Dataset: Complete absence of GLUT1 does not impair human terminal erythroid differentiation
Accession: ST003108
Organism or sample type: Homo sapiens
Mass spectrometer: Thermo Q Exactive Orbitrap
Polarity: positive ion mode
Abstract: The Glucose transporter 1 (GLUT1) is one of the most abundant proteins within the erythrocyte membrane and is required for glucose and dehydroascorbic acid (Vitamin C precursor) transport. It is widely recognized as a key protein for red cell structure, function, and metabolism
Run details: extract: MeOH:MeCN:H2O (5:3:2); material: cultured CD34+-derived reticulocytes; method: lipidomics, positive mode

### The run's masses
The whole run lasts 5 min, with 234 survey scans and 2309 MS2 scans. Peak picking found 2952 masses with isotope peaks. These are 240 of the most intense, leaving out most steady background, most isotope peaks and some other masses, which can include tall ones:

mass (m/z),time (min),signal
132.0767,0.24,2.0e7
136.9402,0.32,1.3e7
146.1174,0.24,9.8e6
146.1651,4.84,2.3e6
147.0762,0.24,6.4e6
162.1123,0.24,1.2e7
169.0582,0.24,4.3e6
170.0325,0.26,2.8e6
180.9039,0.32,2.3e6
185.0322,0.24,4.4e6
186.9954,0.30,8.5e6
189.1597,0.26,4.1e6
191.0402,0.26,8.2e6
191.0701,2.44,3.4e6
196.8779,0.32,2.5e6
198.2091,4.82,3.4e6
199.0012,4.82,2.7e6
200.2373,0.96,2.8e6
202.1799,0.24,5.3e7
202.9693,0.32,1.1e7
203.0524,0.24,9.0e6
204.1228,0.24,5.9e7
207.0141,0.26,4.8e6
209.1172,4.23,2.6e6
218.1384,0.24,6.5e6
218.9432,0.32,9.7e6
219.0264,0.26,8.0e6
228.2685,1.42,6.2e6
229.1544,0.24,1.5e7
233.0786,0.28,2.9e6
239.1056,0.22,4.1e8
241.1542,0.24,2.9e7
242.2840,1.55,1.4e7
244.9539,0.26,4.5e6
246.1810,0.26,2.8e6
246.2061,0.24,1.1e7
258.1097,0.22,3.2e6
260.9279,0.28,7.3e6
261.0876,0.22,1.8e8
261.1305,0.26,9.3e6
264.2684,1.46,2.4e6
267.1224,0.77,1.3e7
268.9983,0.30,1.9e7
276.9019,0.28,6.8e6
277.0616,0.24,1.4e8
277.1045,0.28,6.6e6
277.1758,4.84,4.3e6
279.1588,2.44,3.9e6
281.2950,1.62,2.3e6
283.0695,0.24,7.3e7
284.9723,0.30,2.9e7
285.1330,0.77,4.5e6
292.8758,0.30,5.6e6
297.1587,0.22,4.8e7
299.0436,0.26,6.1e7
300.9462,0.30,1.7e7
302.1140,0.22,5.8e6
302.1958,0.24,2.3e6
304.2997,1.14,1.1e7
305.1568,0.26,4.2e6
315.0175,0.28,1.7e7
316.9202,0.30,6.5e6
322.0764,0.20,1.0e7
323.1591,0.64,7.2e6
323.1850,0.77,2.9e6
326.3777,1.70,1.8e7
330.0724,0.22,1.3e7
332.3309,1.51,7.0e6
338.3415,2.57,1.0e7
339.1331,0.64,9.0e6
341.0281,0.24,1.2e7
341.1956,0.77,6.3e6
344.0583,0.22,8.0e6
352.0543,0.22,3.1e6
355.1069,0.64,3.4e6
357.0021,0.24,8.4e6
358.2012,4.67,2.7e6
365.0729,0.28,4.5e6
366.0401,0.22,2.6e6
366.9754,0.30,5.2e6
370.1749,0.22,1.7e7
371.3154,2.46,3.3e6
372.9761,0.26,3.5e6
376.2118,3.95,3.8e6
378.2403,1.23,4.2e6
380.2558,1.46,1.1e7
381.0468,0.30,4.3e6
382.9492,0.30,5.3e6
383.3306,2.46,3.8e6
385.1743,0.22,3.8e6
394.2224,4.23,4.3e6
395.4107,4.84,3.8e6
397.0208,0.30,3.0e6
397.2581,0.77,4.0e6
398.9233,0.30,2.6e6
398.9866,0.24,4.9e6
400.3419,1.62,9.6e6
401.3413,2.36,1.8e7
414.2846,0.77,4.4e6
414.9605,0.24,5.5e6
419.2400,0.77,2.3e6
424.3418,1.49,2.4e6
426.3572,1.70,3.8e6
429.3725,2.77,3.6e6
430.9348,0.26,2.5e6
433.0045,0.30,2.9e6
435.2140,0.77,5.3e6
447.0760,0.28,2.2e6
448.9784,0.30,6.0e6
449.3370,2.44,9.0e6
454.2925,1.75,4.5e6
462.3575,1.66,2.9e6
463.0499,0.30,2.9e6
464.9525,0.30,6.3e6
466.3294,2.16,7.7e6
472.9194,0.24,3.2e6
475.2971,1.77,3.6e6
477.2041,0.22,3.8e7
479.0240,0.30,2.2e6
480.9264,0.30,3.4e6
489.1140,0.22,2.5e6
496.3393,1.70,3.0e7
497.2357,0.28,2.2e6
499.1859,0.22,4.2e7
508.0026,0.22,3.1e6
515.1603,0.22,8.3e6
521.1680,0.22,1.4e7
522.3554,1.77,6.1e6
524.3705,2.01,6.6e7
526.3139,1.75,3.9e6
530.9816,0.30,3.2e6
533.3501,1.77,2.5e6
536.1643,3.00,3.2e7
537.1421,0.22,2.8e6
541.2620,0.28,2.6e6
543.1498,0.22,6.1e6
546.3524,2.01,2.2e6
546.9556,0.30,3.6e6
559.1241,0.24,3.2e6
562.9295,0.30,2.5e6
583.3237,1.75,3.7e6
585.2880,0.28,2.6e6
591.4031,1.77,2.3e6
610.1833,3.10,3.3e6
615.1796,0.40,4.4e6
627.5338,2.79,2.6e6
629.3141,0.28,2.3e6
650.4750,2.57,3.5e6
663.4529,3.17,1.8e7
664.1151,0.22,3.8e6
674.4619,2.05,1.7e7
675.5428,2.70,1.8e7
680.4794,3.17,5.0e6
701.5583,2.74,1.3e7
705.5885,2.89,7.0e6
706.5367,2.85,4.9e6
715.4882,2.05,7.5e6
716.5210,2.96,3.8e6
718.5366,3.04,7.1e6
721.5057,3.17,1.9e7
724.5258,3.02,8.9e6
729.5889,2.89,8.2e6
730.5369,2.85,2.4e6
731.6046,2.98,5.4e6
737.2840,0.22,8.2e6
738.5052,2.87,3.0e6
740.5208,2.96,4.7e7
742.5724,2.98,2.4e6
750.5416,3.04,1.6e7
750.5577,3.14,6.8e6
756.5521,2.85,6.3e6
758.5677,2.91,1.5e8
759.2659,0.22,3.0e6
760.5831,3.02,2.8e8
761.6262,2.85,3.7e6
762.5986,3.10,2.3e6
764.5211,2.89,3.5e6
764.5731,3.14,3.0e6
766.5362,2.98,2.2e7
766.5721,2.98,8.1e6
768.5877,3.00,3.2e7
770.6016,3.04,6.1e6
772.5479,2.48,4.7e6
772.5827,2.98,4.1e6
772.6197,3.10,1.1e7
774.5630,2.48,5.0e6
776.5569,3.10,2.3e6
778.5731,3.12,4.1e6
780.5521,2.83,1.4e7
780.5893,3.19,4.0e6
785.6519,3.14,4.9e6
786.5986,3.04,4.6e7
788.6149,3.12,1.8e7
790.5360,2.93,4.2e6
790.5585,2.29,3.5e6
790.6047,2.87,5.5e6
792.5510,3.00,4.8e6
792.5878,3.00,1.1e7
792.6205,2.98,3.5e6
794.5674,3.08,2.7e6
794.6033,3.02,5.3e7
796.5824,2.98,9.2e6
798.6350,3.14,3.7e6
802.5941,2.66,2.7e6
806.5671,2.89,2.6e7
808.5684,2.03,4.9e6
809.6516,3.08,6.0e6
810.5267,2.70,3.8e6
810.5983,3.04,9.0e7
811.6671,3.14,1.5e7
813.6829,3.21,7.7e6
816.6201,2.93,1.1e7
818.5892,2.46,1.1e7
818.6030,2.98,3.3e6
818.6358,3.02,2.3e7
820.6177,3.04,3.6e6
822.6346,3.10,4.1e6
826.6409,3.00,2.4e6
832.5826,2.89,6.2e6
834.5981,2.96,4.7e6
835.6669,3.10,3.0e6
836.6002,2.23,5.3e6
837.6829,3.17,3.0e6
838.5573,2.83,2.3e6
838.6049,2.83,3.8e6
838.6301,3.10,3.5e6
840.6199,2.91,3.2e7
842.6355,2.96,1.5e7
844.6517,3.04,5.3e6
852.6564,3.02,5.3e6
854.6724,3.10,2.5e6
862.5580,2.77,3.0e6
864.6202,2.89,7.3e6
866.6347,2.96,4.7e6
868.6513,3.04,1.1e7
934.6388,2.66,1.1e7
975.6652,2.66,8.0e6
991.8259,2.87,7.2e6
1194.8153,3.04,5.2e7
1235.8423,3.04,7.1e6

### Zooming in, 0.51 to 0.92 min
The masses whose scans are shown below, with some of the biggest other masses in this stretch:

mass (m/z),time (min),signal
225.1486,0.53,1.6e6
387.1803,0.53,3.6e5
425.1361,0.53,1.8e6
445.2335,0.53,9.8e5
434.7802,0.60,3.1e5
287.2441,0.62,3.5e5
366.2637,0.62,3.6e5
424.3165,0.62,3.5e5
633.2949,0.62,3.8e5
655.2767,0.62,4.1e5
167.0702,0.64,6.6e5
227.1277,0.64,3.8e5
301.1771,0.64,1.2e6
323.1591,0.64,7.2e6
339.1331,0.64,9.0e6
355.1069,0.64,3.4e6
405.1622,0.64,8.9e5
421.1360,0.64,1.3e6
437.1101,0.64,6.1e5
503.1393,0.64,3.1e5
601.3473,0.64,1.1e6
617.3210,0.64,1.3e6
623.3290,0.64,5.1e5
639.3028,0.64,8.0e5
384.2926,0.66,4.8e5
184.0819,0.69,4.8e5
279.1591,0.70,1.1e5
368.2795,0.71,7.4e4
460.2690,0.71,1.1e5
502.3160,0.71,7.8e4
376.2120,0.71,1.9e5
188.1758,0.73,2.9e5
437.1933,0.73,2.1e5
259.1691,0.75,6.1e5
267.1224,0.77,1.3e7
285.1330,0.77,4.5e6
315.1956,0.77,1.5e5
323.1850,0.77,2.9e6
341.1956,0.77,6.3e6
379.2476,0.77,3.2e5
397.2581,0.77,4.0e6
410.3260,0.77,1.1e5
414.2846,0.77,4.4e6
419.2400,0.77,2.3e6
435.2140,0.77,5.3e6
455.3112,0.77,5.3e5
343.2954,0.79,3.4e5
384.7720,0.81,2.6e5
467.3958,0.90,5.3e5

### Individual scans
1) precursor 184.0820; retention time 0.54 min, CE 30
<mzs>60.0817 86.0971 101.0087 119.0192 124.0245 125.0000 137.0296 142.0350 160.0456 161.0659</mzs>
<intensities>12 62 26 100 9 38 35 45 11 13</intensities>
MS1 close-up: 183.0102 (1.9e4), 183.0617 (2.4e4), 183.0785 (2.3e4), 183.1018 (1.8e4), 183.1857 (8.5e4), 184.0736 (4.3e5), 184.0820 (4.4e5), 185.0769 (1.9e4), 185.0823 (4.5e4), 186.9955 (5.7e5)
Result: Losses from the precursor: C3H6 to 142.0350. Formula: undetermined. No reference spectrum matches. The spectrum may be mixed.

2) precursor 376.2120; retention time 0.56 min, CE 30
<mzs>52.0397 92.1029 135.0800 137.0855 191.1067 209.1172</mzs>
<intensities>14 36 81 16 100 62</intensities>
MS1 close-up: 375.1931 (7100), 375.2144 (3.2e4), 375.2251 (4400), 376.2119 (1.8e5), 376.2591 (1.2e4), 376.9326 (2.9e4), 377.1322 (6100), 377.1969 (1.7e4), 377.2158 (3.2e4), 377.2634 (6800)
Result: Ion formula C21H30NO5+; adduct and structure open. This ion alone may not settle the call. (p = 0.98).
Peak formulas, by exact mass: m/z 135.0800 C9H11O+ | m/z 191.1067 C12H15O2+ | m/z 209.1172 C12H17O3+

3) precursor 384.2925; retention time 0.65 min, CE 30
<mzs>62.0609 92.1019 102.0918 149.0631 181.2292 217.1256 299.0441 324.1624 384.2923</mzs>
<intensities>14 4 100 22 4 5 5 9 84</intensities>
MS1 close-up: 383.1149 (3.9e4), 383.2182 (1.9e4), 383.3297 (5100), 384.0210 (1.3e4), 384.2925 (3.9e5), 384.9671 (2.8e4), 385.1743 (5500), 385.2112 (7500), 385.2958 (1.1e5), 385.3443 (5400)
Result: By mass alone: 102.0918 C5H12NO+. Candidate ion formulas, none certain: C22H42NO2S+ 0.13. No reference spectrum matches.

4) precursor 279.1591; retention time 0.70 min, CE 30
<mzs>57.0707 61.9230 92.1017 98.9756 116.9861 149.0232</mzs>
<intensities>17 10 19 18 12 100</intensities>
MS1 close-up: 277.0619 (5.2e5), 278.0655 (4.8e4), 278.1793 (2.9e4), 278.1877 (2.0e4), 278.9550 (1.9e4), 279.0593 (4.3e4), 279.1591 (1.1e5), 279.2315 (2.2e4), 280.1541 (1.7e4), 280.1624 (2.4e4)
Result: [M+H]+ of C16H22O4; best candidate, uncertain: MEHP, CCCCC(CC)COC(=O)c1ccccc1C(=O)O. (p = 0.53) Class: Benzene and substituted derivatives. The spectrum may be mixed.
Peak formulas, by exact mass: m/z 57.0707 C4H9+ | m/z 149.0232 C8H5O3+
Ranked candidates for C16H22O4 [M+H]+: MEHP, CCCCC(CC)COC(=O)c1ccccc1C(=O)O, p=53% | Dibutyl phthalate, CCCCOC(=O)c1ccccc1C(=O)OCCCC, p=8% | Octyl hydrogen phthalate, CCCCCCCCOC(=O)c1ccccc1C(=O)O, p=6% | Diisobutyl phthalate, CC(C)COC(=O)c1ccccc1C(=O)OCC(C)C, p=4% | not listed, p=29%

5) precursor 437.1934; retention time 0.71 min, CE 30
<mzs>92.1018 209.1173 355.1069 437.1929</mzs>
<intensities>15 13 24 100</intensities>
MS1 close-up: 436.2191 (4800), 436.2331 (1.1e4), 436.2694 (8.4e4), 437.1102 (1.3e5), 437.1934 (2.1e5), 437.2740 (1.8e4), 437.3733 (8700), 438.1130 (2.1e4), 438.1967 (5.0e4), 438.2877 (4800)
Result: Ion formula probably C24H30NaO6+. This ion alone may not settle the call.

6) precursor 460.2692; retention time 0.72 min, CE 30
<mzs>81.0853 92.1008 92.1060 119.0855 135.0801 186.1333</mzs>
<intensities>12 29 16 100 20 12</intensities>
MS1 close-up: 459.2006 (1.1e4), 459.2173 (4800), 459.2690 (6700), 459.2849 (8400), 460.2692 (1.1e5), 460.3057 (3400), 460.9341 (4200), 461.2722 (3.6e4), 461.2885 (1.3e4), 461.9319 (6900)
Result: Ion formula probably C26H38NO6+. This scan alone may not settle the call. (p = 0.70).
Peak formulas, by exact mass: m/z 119.0855 C9H11+ | m/z 135.0801 C9H11O+

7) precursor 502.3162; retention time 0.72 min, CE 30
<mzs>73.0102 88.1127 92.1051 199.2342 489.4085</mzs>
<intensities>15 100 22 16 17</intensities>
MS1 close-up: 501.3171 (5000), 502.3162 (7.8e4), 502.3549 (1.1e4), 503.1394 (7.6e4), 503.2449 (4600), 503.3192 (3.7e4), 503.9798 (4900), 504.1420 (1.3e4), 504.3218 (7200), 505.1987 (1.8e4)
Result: By mass alone: 88.1127 C5H14N+. Candidate ion formulas, none certain: C29H44NO6+ 0.12. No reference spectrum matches.

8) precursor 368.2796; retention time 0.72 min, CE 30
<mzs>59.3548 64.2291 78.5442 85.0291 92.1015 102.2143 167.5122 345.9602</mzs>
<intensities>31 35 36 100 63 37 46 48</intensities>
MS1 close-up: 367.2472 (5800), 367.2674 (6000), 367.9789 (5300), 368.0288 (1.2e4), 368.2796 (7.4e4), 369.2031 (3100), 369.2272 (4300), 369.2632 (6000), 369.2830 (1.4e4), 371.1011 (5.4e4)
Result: Ion formula probably C21H38NO4+. Some main peaks are unassigned, so the spectrum may be mixed.

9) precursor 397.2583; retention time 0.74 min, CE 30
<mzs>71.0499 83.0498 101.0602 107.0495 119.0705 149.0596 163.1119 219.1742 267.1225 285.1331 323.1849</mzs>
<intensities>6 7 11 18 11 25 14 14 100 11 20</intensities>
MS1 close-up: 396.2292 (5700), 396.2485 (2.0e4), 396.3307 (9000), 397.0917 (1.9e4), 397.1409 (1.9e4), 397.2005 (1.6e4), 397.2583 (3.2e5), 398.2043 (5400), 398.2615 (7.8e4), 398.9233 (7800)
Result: Ion formula C22H37O6+; adduct and structure open.

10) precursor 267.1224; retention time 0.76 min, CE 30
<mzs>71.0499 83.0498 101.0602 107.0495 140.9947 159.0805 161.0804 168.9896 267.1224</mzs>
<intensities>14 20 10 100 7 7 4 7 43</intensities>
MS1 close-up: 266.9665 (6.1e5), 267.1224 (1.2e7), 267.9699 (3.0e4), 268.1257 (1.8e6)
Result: Level 3: related to the [M+H-H2O]+ ion of Phomopsolid B, CC=C(C)C(=O)OC1C=CC(=O)OC1C=CC(O)C(C)O, with -C (-12.0000 Da). 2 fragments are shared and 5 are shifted. That gives C14H19O5+. The link is tentative.
Peak formulas, by exact mass: m/z 71.0499 C4H7O+ | m/z 83.0498 C5H7O+ | m/z 101.0602 C5H9O2+ | m/z 107.0495 C7H7O+ | m/z 267.1224 C14H19O5+ precursor

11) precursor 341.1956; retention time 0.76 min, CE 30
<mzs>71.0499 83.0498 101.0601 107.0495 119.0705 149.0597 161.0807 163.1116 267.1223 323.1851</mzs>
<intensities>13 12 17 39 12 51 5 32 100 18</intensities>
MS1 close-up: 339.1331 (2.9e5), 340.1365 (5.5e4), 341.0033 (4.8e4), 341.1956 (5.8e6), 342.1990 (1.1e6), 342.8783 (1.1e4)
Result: Ion C18H29O6+, likely [M+H]+ of C18H28O6; structure open. (p = 1.00).
Peak formulas, by exact mass: m/z 71.0499 C4H7O+ | m/z 83.0498 C5H7O+ | m/z 101.0601 C5H9O2+ | m/z 107.0495 C7H7O+ | m/z 119.0705 C5H11O3+ | m/z 149.0597 C9H9O2+ | m/z 161.0807 C7H13O4+ | m/z 163.1116 C11H15O+
Ranked candidates for C18H28O6 [M+H]+: CC(C)(C)c1cc(CCC(=O)OCC(CO)(CO)CO)ccc1O (in silico), p=21% | not listed, p=79%

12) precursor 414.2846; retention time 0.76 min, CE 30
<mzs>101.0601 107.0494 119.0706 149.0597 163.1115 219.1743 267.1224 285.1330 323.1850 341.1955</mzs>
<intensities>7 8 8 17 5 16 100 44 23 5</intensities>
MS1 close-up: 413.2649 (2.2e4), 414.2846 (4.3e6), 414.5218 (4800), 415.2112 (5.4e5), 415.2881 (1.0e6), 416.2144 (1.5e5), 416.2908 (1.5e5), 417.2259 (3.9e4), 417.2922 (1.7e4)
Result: Ion formula C22H40NO6+; adduct and structure open. Some main peaks are unassigned, so the spectrum may be mixed.

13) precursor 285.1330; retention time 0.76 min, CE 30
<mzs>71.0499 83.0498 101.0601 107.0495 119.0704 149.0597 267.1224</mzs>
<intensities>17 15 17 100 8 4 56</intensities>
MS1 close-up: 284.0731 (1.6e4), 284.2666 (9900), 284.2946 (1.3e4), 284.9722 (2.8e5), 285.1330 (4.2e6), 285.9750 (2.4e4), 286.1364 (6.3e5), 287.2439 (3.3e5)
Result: Ion C14H21O6+, likely [M+H]+ of C14H20O6; structure open. (p = 1.00). Class: Fatty Acyls.
Peak formulas, by exact mass: m/z 71.0499 C4H7O+ | m/z 83.0498 C5H7O+ | m/z 101.0601 C5H9O2+ | m/z 107.0495 C7H7O+ | m/z 119.0704 C5H11O3+ | m/z 149.0597 C9H9O2+
Ranked candidates for C14H20O6 [M+H]+: O=C(CCc1ccc(O)cc1)OCC(CO)(CO)CO (in silico), p=18% | not listed, p=82%

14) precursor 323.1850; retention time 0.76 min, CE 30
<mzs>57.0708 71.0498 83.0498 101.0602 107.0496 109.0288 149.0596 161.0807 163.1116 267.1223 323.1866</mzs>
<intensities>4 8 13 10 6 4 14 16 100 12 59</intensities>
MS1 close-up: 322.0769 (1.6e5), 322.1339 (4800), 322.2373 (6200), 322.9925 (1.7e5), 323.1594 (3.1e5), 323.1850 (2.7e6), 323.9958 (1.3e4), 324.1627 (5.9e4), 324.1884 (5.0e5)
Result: Comes out with scan 11, and the two masses fit one molecule, C18H28O6, as [M+H]+ there and [M+H-H2O]+ here. That would make the ion C18H27O5+.
Peak formulas, by exact mass: m/z 57.0708 C4H9+ | m/z 71.0498 C4H7O+ | m/z 83.0498 C5H7O+ | m/z 101.0602 C5H9O2+ | m/z 107.0496 C7H7O+ | m/z 109.0288 C6H5O2+ | m/z 149.0596 C9H9O2+ | m/z 161.0807 C7H13O4+ | m/z 163.1116 C11H15O+ | m/z 323.1866 C18H27O5+ precursor
Ranked candidates for C18H26O5 [M+H]+: CC(C)(C)c1cc(CCC(=O)OCC2(CO)COC2)ccc1O (in silico), p=14% | not listed, p=86%

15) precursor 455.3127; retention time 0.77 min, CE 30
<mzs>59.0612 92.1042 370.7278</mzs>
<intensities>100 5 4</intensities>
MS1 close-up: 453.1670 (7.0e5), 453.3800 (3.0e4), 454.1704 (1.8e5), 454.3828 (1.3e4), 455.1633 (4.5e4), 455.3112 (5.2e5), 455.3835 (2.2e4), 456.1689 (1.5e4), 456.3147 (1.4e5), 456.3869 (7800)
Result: Ion formula C24H43N2O6+; adduct and structure open. This ion alone may not settle the call. (p = 0.96).
Peak formulas, by exact mass: m/z 59.0612 C2H7N2+

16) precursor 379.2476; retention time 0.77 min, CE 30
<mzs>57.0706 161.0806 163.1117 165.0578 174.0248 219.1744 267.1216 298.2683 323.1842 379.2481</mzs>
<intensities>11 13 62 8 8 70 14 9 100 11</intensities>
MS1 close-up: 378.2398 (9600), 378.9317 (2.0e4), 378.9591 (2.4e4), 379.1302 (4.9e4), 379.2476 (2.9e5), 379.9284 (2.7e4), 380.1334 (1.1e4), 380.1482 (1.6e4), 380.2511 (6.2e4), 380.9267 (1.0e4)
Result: Comes out with scan 9, and the two masses fit one molecule, C22H36O6, as [M+H]+ there and [M+H-H2O]+ here. The ion is then C22H35O5+.
Peak formulas, by exact mass: m/z 57.0706 C4H9+ | m/z 161.0806 C7H13O4+ | m/z 163.1117 C11H15O+ | m/z 219.1744 C15H23O+ | m/z 379.2481 C22H35O5+ precursor

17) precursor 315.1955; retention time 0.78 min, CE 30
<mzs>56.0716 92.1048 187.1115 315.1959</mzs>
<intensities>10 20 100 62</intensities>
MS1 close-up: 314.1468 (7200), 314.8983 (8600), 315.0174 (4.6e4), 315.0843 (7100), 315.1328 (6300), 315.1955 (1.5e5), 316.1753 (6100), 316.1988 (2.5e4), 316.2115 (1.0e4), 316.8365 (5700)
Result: Ion formula C20H27O3+; adduct and structure open. (p = 0.92).
Peak formulas, by exact mass: m/z 187.1115 C13H15O+ | m/z 315.1959 C20H27O3+ precursor
Ranked candidates for C20H26O3 [M+H]+: CC(C)c1ccc2c(c1)C(=O)CC1C(C)(C(=O)O)CCCC21C, p=26% | CCC1(CC=C2CCCc3cc(OC)ccc32)C(=O)CCC1O, p=7% | not listed, p=67%

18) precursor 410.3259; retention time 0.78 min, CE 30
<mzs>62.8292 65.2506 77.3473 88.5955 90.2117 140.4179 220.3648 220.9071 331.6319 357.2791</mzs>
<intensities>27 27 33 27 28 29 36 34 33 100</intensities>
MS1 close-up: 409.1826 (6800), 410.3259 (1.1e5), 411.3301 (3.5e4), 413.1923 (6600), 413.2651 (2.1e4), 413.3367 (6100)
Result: Ion formula C24H44NO4+; adduct and structure open. This scan alone may not settle the call. Some main peaks are unassigned, so the spectrum may be mixed.

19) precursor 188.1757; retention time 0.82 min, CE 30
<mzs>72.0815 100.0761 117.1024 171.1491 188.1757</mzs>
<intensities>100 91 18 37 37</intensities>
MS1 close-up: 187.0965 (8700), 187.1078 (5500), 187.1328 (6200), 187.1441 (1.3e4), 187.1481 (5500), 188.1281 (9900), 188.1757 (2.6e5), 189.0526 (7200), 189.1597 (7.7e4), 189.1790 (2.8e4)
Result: [M+H]+ of C9H21N3O; best candidate, uncertain: N1-Acetylspermidine, CC(=O)NCCCNCCCCN. (p = 0.52). Class: Carboximidic acids and derivatives.
Peak formulas, by exact mass: m/z 72.0815 C4H10N+ | m/z 100.0761 C5H10NO+ loss of C4H12N2 | m/z 117.1024 C5H13N2O+ loss of C4H9N | m/z 171.1491 C9H19N2O+ loss of NH3 | m/z 188.1757 C9H22N3O+ precursor
Ranked candidates for C9H21N3O [M+H]+: N1-Acetylspermidine, CC(=O)NCCCNCCCCN, p=52% | N8-Acetylspermidine, CC(=O)NCCCCNCCCN, p=6% | not listed, p=42%

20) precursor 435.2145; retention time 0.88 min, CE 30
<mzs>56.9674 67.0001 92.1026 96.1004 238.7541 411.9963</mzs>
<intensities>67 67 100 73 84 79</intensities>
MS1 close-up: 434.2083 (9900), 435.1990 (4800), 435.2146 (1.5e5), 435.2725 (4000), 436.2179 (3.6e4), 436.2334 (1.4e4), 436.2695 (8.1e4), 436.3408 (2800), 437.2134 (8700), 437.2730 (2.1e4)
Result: Elutes with scan 9, and together they fit one molecule, C22H36O6, as [M+H]+ there and [M+K]+ here. The ion is then C22H36KO6+.

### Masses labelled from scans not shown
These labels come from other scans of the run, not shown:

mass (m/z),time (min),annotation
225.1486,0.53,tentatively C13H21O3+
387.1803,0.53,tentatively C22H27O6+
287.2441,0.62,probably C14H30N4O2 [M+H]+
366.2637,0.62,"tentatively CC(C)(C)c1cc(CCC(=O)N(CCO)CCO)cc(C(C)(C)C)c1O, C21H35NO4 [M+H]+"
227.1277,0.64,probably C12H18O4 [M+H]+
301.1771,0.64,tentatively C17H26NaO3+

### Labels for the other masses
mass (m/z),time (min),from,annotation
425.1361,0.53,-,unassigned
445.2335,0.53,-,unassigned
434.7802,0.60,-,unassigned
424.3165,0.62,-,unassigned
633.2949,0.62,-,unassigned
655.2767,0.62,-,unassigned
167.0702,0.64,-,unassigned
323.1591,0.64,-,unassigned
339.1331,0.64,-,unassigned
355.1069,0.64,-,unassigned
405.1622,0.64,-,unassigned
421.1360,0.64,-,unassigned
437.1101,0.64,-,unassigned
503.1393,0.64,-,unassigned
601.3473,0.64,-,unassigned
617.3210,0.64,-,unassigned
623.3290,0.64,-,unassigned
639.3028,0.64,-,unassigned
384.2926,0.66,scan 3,unassigned
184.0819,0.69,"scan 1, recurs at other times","unassigned (perhaps background, or a peak's tail)"
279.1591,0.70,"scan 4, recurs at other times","tentatively MEHP, C16H22O4 [M+H]+ (the spectrum may be mixed), usually a lab contaminant (perhaps background, or a peak's tail)"
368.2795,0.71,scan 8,tentatively C21H38NO4+ (the spectrum may be mixed)
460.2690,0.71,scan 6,tentatively C26H38NO6+
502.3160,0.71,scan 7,unassigned
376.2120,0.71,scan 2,probably C21H30NO5+
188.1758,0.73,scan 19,"tentatively N1-Acetylspermidine, C9H21N3O [M+H]+"
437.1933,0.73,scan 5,tentatively C24H30NaO6+
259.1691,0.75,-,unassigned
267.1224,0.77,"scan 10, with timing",probably [M+H-H2O]+ of the molecule that gives 285.1330 (C14H20O6)
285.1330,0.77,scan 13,probably C14H20O6 [M+H]+
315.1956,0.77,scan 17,C20H27O3+
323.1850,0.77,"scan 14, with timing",probably [M+H-H2O]+ of the molecule that gives 341.1956 (C18H28O6)
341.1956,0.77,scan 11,probably C18H28O6 [M+H]+
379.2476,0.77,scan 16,tentatively C22H35O5+
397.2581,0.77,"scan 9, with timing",probably [M+H]+ of the molecule that gives 435.2140 (tentatively C22H36O6)
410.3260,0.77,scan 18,probably C24H44NO4+ (the spectrum may be mixed)
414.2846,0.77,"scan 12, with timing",probably [M+NH4]+ of the molecule that gives 435.2140 (tentatively C22H36O6)
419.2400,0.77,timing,probably [M+Na]+ of the molecule that gives 435.2140 (tentatively C22H36O6)
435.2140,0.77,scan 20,"tentatively C22H36KO6+ (the spectrum may be mixed), which with 397.2581, 419.2400 and 414.2846 fits [M+K]+ of C22H36O6"
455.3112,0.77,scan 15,probably C24H43N2O6+
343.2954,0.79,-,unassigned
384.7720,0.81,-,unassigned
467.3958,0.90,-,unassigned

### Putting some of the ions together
- At 0.77 min, 2 masses probably come from one molecule, C18H28O6: 341.1956 [M+H]+ and 323.1850 [M+H-H2O]+.
- At 0.77 min, 2 masses probably come from one molecule, C14H20O6: 285.1330 [M+H]+ and 267.1224 [M+H-H2O]+.
- At 0.77 min, 4 masses probably come from one molecule, C22H36O6: 435.2140 [M+K]+, 397.2581 [M+H]+, 419.2400 [M+Na]+ and 414.2846 [M+NH4]+.